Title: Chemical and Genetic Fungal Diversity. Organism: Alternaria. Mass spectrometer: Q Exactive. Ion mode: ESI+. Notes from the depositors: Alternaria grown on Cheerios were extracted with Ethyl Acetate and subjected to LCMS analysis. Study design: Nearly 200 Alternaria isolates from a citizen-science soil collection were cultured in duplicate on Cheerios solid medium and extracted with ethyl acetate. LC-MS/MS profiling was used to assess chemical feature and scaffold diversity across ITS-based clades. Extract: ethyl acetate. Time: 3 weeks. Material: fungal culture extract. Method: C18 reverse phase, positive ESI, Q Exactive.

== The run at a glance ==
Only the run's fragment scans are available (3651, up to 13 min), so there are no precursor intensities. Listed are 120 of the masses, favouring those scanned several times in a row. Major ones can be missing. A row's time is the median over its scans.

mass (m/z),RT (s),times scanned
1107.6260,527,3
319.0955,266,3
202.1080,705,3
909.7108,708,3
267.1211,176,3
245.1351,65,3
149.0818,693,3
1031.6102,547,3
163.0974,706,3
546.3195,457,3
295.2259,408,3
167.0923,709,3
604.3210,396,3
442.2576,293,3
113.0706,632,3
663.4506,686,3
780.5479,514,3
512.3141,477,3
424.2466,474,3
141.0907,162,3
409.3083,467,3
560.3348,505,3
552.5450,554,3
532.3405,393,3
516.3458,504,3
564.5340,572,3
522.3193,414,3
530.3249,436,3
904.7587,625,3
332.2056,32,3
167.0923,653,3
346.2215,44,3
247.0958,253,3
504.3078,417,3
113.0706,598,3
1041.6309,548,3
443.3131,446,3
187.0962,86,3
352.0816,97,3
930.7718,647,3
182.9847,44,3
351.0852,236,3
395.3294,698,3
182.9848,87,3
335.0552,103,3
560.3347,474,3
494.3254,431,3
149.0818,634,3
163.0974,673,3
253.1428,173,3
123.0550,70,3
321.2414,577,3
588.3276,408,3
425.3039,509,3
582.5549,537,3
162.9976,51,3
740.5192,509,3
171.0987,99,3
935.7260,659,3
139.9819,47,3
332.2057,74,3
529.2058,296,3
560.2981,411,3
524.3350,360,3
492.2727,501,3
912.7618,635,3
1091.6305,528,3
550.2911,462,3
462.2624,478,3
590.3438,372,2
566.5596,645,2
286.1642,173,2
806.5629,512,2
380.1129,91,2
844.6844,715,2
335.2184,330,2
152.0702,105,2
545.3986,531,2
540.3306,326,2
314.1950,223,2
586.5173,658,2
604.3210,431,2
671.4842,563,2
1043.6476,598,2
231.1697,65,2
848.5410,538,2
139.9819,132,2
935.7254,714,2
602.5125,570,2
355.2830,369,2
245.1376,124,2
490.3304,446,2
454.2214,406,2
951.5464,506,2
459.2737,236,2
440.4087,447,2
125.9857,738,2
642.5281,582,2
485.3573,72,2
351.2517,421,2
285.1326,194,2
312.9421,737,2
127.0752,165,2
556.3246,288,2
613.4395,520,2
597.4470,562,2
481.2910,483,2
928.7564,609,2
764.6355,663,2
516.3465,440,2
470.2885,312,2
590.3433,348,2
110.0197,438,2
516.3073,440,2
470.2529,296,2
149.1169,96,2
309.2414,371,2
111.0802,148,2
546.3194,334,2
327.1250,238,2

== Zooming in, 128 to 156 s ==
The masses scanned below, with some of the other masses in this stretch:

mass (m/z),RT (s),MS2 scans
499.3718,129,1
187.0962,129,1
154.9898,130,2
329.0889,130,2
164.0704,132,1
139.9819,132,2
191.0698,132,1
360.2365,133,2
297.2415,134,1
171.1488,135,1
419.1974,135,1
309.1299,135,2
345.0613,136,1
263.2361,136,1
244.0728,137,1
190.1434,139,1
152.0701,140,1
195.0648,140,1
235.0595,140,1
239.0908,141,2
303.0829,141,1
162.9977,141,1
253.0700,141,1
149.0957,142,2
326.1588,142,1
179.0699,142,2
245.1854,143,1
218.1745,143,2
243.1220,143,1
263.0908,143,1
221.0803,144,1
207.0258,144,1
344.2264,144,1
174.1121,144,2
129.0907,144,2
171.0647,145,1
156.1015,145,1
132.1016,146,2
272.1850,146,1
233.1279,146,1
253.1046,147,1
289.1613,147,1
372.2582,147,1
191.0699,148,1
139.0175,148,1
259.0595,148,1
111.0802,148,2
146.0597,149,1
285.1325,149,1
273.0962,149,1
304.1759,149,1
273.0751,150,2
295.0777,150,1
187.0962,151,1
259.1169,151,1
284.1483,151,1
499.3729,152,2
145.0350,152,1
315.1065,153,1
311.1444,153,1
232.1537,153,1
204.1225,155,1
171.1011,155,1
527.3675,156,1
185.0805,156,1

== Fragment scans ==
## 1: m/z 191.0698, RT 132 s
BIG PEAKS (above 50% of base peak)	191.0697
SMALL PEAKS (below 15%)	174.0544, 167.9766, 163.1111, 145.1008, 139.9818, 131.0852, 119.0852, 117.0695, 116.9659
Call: Best ion formula, uncertain: C11H11O3+. This scan alone may not settle the call.

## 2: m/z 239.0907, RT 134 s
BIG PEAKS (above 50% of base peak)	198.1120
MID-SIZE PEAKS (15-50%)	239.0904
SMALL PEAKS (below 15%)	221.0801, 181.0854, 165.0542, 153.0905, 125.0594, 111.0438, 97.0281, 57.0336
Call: Likely formula C12H14O5 ([M+H]+, ion C12H15O5+). Some main peaks are unassigned, so the spectrum may be mixed.

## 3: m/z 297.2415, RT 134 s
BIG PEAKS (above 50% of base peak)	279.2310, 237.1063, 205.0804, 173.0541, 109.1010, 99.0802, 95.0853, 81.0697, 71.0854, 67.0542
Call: Mass differences fit H2O to 279.2310. Low-mass fragments fit 109.1010 C8H13+, 99.0802 C6H11O+, 95.0853 C7H11+, 81.0697 C6H9+, 71.0854 C5H11+, 67.0542 C5H7+. No formula scored well. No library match.

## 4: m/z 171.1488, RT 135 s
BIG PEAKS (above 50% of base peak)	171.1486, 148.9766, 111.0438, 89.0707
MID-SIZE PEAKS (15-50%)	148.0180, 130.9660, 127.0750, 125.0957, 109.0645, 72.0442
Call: The ion is C9H19N2O+. This scan alone may not settle the call. Some main peaks are unassigned, so the spectrum may be mixed.

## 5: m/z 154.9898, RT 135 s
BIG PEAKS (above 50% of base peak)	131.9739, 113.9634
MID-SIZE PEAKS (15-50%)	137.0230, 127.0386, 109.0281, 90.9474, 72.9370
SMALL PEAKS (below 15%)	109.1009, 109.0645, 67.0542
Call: Reads as iron adduct ion (FeC4H7N2O+). (p = 0.93)

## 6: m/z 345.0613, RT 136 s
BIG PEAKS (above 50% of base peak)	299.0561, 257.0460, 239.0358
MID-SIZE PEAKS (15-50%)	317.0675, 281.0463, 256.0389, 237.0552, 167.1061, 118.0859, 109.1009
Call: Reads as iron adduct ion (FeC13H21O7+). (p = 0.57)

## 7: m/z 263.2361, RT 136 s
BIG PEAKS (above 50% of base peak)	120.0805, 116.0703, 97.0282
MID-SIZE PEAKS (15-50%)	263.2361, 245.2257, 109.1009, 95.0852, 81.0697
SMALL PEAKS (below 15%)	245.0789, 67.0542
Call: Mass differences fit H2O to 245.2257. Low-mass fragments fit 109.1009 C8H13+, 95.0852 C7H11+, 81.0697 C6H9+, 67.0542 C5H7+. No formula scored well. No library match.

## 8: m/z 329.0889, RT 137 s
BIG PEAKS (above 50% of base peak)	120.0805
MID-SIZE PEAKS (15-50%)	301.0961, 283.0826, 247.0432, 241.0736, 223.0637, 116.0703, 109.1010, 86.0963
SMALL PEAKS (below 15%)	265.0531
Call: Mass differences fit CH2O2 to 283.0826. Low-mass fragments fit 120.0805 C8H10N+, 116.0703 C5H10NO2+, 109.1010 C8H13+, 86.0963 C5H12N+. Formula candidates: C13H18N2O6P+, score 0.20. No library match.

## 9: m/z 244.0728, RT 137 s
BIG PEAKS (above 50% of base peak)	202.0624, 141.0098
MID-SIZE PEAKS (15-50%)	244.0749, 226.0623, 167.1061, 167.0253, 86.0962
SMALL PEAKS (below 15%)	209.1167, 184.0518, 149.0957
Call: Likely formula C11H14ClNO3 ([M+H]+, ion C11H15ClNO3+). (p = 0.98). Class: Benzene and substituted derivatives.
Peak formulas, by exact mass: 86.0962 C5H12N+ loss of C6H3ClO3; 141.0098 C7H6ClO+ loss of C4H9NO2; 149.0957 C10H13O+ loss of CH2ClNO2; 167.0253 C9H8ClO+ loss of C2H7NO2; 167.1061 C10H15O2+ loss of CClNO; 184.0518 C9H11ClNO+ loss of C2H4O2; 202.0624 C9H13ClNO2+ loss of C2H2O; 226.0623 C11H13ClNO2+ loss of H2O; 244.0749 C11H15ClNO3+ precursor

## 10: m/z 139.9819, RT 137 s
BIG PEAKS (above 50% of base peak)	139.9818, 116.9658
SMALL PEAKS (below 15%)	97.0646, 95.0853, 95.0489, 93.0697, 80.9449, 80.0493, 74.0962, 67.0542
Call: No formula scored well. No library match.

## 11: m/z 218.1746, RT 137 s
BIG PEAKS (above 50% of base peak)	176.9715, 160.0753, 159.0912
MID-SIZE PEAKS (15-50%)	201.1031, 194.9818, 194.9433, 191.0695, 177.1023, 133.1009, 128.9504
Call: Best ion formula, uncertain: C11H24NO3+. This scan alone may not settle the call. Some main peaks are unassigned, so the spectrum may be mixed.

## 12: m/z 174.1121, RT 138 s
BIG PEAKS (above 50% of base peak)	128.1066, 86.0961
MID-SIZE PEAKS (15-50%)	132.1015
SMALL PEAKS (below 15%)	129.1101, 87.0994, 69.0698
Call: [M+H]+ of C8H15NO3; a weak lead is N-acetyl-l-leucine, CC(=O)NC(CC(C)C)C(=O)O or something close to it. (p = 0.64). Class: Carboxylic acids and derivatives.
Peak formulas, by exact mass: 86.0961 C5H12N+ loss of C3H4O3; 128.1066 C7H14NO+ loss of CH2O2; 132.1015 C6H14NO2+ loss of C2H2O

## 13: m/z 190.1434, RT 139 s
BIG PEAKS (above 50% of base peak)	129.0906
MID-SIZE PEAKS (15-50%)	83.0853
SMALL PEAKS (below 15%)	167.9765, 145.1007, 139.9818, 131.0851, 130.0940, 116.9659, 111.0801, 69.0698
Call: Likely formula C9H16O3 ([M+NH4]+, ion C9H20NO3+). (p = 0.91).
Peak formulas, by exact mass: 69.0698 C5H9+ loss of C4H11NO3; 83.0853 C6H11+ loss of C3H9NO3; 111.0801 C7H11O+; 129.0906 C7H13O2+ loss of C2H7NO

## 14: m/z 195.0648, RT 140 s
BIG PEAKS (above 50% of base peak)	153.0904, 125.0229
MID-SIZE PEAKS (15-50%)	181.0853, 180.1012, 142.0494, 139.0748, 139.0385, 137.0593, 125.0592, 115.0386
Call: Likely formula C10H10O4 ([M+H]+, ion C10H11O4+). (p = 0.80).
Peak formulas, by exact mass: 115.0386 C5H7O3+ loss of C5H4O; 125.0229 C6H5O3+ loss of C4H6O; 125.0592 C7H9O2+ loss of C3H2O2; 137.0593 C8H9O2+ loss of C2H2O2; 139.0385 C7H7O3+ loss of C3H4O; 139.0748 C8H11O2+ loss of C2O2

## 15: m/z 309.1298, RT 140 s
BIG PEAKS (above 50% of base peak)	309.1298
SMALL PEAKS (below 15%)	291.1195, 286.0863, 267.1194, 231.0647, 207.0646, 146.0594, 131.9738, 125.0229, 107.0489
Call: Likely formula C14H22O6 ([M+Na]+, ion C14H22NaO6+). (p = 0.88).
Peak formulas, by exact mass: 107.0489 C7H7O+; 125.0229 C6H5O3+ loss of C8H17NaO3; 207.0646 C11H11O4+; 267.1194 C12H20NaO5+ loss of C2H2O; 291.1195 C14H20NaO5+ loss of H2O; 309.1298 C14H22NaO6+ precursor

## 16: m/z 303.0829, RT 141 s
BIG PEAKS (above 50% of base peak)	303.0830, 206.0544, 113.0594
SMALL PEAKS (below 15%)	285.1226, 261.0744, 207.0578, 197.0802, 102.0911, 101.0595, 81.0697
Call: Likely formula C14H16O6 ([M+Na]+, ion C14H16NaO6+). (p = 0.90).
Peak formulas, by exact mass: 81.0697 C6H9+; 101.0595 C5H9O2+; 113.0594 C6H9O2+ loss of C8H7NaO4; 197.0802 C10H13O4+ loss of C4H3NaO2; 206.0544 C9H11NaO4+•; 261.0744 C14H13O5+; 303.0830 C14H16NaO6+ precursor

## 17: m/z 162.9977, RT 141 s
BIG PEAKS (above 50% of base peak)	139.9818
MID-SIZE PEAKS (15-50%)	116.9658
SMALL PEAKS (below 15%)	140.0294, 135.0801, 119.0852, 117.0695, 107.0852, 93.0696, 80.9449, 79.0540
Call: Reads as inorganic or metal-containing ion. This scan alone may not settle the call. (p = 0.78)

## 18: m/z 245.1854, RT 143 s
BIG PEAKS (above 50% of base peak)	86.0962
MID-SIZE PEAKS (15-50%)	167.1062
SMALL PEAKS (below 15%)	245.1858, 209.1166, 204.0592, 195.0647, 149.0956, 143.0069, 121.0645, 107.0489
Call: [M+H]+ of C12H24N2O3; a weak lead is Leucylleucine, CC(C)CC(N)C(=O)NC(CC(C)C)C(=O)O or something close to it. (p = 0.56). Class: Carboxylic acids and derivatives.
Possible structures for C12H24N2O3 [M+H]+ (probability): Leucylleucine, CC(C)CC(N)C(=O)NC(CC(C)C)C(=O)O: 0.22; H-Leu-Ile-OH, CCC(C)C(NC(=O)C(N)CC(C)C)C(=O)O: 0.07; H-Ile-Leu-OH, CCC(C)C(N)C(=O)NC(CC(C)C)C(=O)O: 0.03; none of these: 0.68
Peak formulas, by exact mass: 86.0962 C5H12N+ loss of C7H13NO3; 107.0489 C7H7O+; 121.0645 C8H9O+; 149.0956 C10H13O+; 167.1062 C10H15O2+; 245.1858 C12H25N2O3+ precursor

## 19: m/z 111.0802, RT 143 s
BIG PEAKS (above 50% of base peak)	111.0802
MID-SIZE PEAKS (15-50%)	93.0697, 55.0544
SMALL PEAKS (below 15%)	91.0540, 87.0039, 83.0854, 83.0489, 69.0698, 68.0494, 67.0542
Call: Likely formula C7H10O ([M+H]+, ion C7H11O+). (p = 0.82).
Peak formulas, by exact mass: 55.0544 C4H7+ loss of C3H4O; 67.0542 C5H7+ loss of C2H4O; 69.0698 C5H9+ loss of C2H2O; 83.0489 C5H7O+ loss of C2H4; 83.0854 C6H11+ loss of CO; 93.0697 C7H9+ loss of H2O; 111.0802 C7H11O+ precursor

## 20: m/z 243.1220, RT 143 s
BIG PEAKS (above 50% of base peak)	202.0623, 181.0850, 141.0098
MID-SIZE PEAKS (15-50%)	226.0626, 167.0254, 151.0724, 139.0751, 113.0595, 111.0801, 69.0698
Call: Likely formula C12H18O5 ([M+H]+, ion C12H19O5+). (p = 0.78).
Peak formulas, by exact mass: 69.0698 C5H9+ loss of C7H10O5; 111.0801 C7H11O+ loss of C5H8O4; 113.0595 C6H9O2+ loss of C6H10O3; 139.0751 C8H11O2+ loss of C4H8O3; 181.0850 C10H13O3+ loss of C2H6O2

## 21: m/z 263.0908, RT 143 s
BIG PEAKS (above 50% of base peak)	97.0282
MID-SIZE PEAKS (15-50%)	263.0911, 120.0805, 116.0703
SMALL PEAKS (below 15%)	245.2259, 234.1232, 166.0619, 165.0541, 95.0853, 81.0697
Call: Low-mass fragments fit 120.0805 C8H10N+, 116.0703 C5H10NO2+, 97.0282 C5H5O2+, 95.0853 C7H11+, 81.0697 C6H9+. No formula scored well. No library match.

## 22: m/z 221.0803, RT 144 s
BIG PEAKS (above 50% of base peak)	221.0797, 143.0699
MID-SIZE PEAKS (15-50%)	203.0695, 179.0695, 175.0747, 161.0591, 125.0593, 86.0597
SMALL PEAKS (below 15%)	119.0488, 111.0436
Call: The ion is C12H13O4+. This scan alone may not settle the call. (p = 0.97).
Peak formulas, by exact mass: 111.0436 C6H7O2+ loss of C6H6O2; 119.0488 C8H7O+ loss of C4H6O3; 125.0593 C7H9O2+ loss of C5H4O2; 161.0591 C10H9O2+ loss of C2H4O2; 175.0747 C11H11O2+ loss of CH2O2; 179.0695 C10H11O3+ loss of C2H2O; 203.0695 C12H11O3+ loss of H2O; 221.0797 C12H13O4+ precursor

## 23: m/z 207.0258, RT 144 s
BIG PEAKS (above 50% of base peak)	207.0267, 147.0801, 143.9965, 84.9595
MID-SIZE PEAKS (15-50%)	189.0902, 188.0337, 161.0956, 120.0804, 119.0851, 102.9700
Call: No formula scored well. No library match.

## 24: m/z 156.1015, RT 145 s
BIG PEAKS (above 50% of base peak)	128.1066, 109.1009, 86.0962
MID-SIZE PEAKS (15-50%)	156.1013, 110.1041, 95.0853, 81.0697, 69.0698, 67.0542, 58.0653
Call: The ion is C8H14NO2+. (p = 1.00).
Peak formulas, by exact mass: 67.0542 C5H7+ loss of C3H7NO2; 69.0698 C5H9+ loss of C3H5NO2; 81.0697 C6H9+ loss of C2H5NO2; 95.0853 C7H11+ loss of CH3NO2; 156.1013 C8H14NO2+ precursor

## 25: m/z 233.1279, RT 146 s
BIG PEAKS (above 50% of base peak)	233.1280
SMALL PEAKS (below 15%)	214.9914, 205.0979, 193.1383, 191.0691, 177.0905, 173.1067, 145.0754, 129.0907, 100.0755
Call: Best ion formula, uncertain: C13H17N2O2+. This ion alone may not settle the call.

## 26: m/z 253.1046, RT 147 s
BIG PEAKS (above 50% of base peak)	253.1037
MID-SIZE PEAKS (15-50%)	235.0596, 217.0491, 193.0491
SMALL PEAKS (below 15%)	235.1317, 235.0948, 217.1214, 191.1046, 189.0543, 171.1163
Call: Best ion formula, uncertain: C11H18NaO5+. This ion alone may not settle the call. Some main peaks are unassigned, so the spectrum may be mixed.

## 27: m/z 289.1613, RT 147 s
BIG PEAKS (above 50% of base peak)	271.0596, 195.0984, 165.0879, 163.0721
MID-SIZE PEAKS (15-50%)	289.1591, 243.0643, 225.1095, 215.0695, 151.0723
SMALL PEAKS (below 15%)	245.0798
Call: Likely formula C10H20N6O4 ([M+H]+, ion C10H21N6O4+).

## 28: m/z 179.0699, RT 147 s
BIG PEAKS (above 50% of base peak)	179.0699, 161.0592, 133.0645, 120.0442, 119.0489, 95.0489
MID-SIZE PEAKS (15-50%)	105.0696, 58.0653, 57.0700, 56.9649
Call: Likely formula C10H10O3 ([M+H]+, ion C10H11O3+). (p = 0.88).
Peak formulas, by exact mass: 95.0489 C6H7O+ loss of C4H4O2; 105.0696 C8H9+ loss of C2H2O3; 119.0489 C8H7O+ loss of C2H4O2; 133.0645 C9H9O+ loss of CH2O2; 161.0592 C10H9O2+ loss of H2O; 179.0699 C10H11O3+ precursor

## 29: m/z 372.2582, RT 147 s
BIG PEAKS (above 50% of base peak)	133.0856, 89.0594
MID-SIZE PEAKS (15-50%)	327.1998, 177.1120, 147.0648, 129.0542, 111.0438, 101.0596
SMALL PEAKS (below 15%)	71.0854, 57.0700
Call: Likely formula C16H34O8 ([M+NH4]+, ion C16H38NO8+). (p = 0.87). Class: Organooxygen compounds. This scan alone may not settle the call.
Possible structures for C16H34O8 [M+NH4]+ (probability): CCOCCOCCOCCOCCOCCOCCOCCO: 0.16; none of these: 0.84
Peak formulas, by exact mass: 57.0700 C4H9+; 71.0854 C5H11+; 89.0594 C4H9O2+; 101.0596 C5H9O2+; 111.0438 C6H7O2+; 129.0542 C6H9O3+; 147.0648 C6H11O4+; 177.1120 C8H17O4+; 327.1998 C14H31O8+ loss of C2H7N

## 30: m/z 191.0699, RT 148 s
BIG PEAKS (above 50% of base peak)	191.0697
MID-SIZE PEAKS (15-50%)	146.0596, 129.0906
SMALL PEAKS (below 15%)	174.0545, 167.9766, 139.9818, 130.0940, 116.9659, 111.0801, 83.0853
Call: Best ion formula, uncertain: C11H11O3+. This scan alone may not settle the call.

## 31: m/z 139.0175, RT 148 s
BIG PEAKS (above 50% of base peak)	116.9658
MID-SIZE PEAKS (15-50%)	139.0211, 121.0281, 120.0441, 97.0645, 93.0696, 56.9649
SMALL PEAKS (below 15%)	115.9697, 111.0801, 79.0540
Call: No formula scored well. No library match.

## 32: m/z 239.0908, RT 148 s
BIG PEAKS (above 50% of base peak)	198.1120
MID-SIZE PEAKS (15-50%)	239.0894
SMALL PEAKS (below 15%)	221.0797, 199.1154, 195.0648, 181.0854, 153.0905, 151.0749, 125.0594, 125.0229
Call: Likely formula C12H14O5 ([M+H]+, ion C12H15O5+). Some main peaks are unassigned, so the spectrum may be mixed.

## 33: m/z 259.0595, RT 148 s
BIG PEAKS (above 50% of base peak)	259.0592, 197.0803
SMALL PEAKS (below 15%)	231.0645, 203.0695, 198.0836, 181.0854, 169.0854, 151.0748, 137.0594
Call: The ion is C14H11O5+. This scan alone may not settle the call.

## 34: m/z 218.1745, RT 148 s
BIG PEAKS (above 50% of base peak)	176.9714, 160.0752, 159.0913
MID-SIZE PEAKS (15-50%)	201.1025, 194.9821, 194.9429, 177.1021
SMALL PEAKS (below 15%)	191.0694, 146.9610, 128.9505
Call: Best ion formula, uncertain: C11H24NO3+. This scan alone may not settle the call. Some main peaks are unassigned, so the spectrum may be mixed.

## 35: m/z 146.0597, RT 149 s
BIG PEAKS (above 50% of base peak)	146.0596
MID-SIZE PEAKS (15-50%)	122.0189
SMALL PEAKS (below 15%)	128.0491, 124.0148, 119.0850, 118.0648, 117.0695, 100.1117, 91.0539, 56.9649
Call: Best ion formula, uncertain: C9H8NO+.

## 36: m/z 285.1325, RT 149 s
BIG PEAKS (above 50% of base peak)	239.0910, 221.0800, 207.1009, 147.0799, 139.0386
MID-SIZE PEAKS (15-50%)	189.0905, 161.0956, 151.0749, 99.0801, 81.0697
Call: Likely formula C14H20O6 ([M+H]+, ion C14H21O6+). (p = 0.93).
Peak formulas, by exact mass: 81.0697 C6H9+; 99.0801 C6H11O+ loss of C8H10O5; 139.0386 C7H7O3+ loss of C7H14O3; 147.0799 C10H11O+ loss of C4H10O5; 151.0749 C9H11O2+ loss of C5H10O4; 161.0956 C11H13O+ loss of C3H8O5; 189.0905 C12H13O2+; 207.1009 C12H15O3+ loss of C2H6O3; 221.0800 C12H13O4+; 239.0910 C12H15O5+ loss of C2H6O

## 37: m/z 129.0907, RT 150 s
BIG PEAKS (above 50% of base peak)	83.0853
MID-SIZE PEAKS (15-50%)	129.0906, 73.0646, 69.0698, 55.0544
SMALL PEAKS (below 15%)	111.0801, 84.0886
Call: The ion is C7H13O2+. (p = 1.00). Class: Lactones.
Peak formulas, by exact mass: 55.0544 C4H7+ loss of C3H6O2; 69.0698 C5H9+ loss of C2H4O2; 73.0646 C4H9O+ loss of C3H4O; 83.0853 C6H11+ loss of CH2O2; 111.0801 C7H11O+ loss of H2O; 129.0906 C7H13O2+ precursor

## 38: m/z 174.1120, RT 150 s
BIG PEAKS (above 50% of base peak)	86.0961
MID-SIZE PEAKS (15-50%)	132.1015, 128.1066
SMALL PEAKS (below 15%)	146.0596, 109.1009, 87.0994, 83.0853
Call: Neutral formula C8H15NO3 ([M+H]+); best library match N-acetyl-l-leucine, SMILES CC(=O)NC(CC(C)C)C(=O)O. Could also be N-Acetyl-D-allo-isoleucine (CCC(C)C(N=C(C)O)C(=O)O). Belongs to Carboxylic acids and derivatives.
Peak formulas, by exact mass: 86.0961 C5H12N+ loss of C3H4O3; 128.1066 C7H14NO+ loss of CH2O2; 132.1015 C6H14NO2+ loss of C2H2O

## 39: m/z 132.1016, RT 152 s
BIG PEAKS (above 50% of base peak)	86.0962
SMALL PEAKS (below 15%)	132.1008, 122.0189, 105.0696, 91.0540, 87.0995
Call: Likely formula C6H13NO2 ([M+H]+, ion C6H14NO2+). (p = 1.00). Class: Carboxylic acids and derivatives.
Possible structures for C6H13NO2 [M+H]+ (probability): Leucine, CC(C)CC(N)C(=O)O: 0.15; Isoleucine, CCC(C)C(N)C(=O)O: 0.04; Norleucine, CCCCC(N)C(=O)O: 0.04; none of these: 0.77
Peak formulas, by exact mass: 86.0962 C5H12N+ loss of CH2O2; 132.1008 C6H14NO2+ precursor

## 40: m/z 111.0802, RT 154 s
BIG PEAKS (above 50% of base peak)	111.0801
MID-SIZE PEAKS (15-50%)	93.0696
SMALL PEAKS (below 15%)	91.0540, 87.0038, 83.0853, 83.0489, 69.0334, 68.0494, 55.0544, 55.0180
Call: Likely formula C7H10O ([M+H]+, ion C7H11O+). (p = 0.82).
Peak formulas, by exact mass: 55.0180 C3H3O+ loss of C4H8; 55.0544 C4H7+ loss of C3H4O; 69.0334 C4H5O+ loss of C3H6; 83.0489 C5H7O+ loss of C2H4; 83.0853 C6H11+ loss of CO; 93.0696 C7H9+ loss of H2O; 111.0801 C7H11O+ precursor

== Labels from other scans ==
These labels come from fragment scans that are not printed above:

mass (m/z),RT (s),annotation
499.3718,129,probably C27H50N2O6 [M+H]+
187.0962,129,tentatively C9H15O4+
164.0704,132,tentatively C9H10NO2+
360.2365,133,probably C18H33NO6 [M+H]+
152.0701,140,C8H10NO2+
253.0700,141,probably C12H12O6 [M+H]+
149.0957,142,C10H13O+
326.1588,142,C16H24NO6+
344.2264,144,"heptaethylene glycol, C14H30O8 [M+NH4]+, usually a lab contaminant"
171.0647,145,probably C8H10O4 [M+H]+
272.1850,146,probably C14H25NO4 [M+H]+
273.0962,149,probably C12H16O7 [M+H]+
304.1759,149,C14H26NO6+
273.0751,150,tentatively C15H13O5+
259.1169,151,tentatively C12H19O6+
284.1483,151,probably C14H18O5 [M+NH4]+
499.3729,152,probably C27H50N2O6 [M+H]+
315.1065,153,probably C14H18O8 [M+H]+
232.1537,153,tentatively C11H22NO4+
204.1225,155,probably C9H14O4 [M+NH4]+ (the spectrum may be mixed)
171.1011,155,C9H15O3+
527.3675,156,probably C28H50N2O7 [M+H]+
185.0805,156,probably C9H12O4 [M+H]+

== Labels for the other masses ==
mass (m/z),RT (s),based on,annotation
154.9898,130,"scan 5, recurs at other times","probably an iron adduct ion (perhaps background, or a peak's tail)"
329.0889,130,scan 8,no label
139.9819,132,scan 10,no label
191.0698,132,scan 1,tentatively C11H11O3+
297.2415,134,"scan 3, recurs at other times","no label (perhaps background, or a peak's tail)"
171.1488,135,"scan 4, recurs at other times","probably C9H19N2O+ (the spectrum may be mixed) (perhaps background, or a peak's tail)"
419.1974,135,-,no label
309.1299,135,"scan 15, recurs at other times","probably C14H22O6 [M+Na]+ (perhaps background, or a peak's tail)"
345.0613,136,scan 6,probably an iron adduct ion
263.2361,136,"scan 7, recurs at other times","no label (perhaps background, or a peak's tail)"
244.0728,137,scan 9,probably C11H14ClNO3 [M+H]+
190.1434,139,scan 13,probably C9H16O3 [M+NH4]+
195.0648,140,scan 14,probably C10H10O4 [M+H]+
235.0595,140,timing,probably [M+H-H2O]+ of the molecule that gives 253.0700 (C12H12O6)
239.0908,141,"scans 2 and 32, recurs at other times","probably C12H14O5 [M+H]+ (the spectrum may be mixed) (perhaps background, or a peak's tail)"
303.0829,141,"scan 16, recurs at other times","probably C14H16O6 [M+Na]+ (perhaps background, or a peak's tail)"
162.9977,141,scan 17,probably an inorganic or metal-containing ion
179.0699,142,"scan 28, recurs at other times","probably C10H10O3 [M+H]+ (perhaps background, or a peak's tail)"
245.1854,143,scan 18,"tentatively Leucylleucine or an isomer, C12H24N2O3 [M+H]+"
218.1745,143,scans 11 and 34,tentatively C11H24NO3+ (the spectrum may be mixed)
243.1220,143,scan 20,probably C12H18O5 [M+H]+
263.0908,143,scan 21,no label
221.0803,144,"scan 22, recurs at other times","probably C12H13O4+ (perhaps background, or a peak's tail)"
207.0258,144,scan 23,no label
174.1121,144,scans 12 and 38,"putatively N-acetyl-l-leucine or an isomer, C8H15NO3 [M+H]+"
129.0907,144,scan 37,C7H13O2+
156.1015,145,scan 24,C8H14NO2+
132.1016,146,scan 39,probably C6H13NO2 [M+H]+
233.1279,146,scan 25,tentatively C13H17N2O2+
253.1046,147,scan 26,tentatively C11H18NaO5+ (the spectrum may be mixed)
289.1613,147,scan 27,probably C10H20N6O4 [M+H]+
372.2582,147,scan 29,probably C16H34O8 [M+NH4]+
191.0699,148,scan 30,tentatively C11H11O3+
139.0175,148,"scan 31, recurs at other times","no label (perhaps background, or a peak's tail)"
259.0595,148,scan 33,probably C14H11O5+
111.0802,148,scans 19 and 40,probably C7H10O [M+H]+
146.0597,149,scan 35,tentatively C9H8NO+
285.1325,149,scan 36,probably C14H20O6 [M+H]+
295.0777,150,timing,probably [M+Na]+ of the molecule that gives 273.0962 (C12H16O7)
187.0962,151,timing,probably [M+H]+ of the molecule that gives 204.1225 (C9H14O4)
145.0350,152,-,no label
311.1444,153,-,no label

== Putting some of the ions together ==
- At 141 s, 2 masses probably come from one molecule, C12H12O6: 253.0700 [M+H]+ and 235.0595 [M+H-H2O]+.
- At 149 s, 2 masses probably come from one molecule, C12H16O7: 273.0962 [M+H]+ and 295.0777 [M+Na]+.
- At 155 s, 2 masses probably come from one molecule, C9H14O4: 204.1225 [M+NH4]+ and 187.0962 [M+H]+.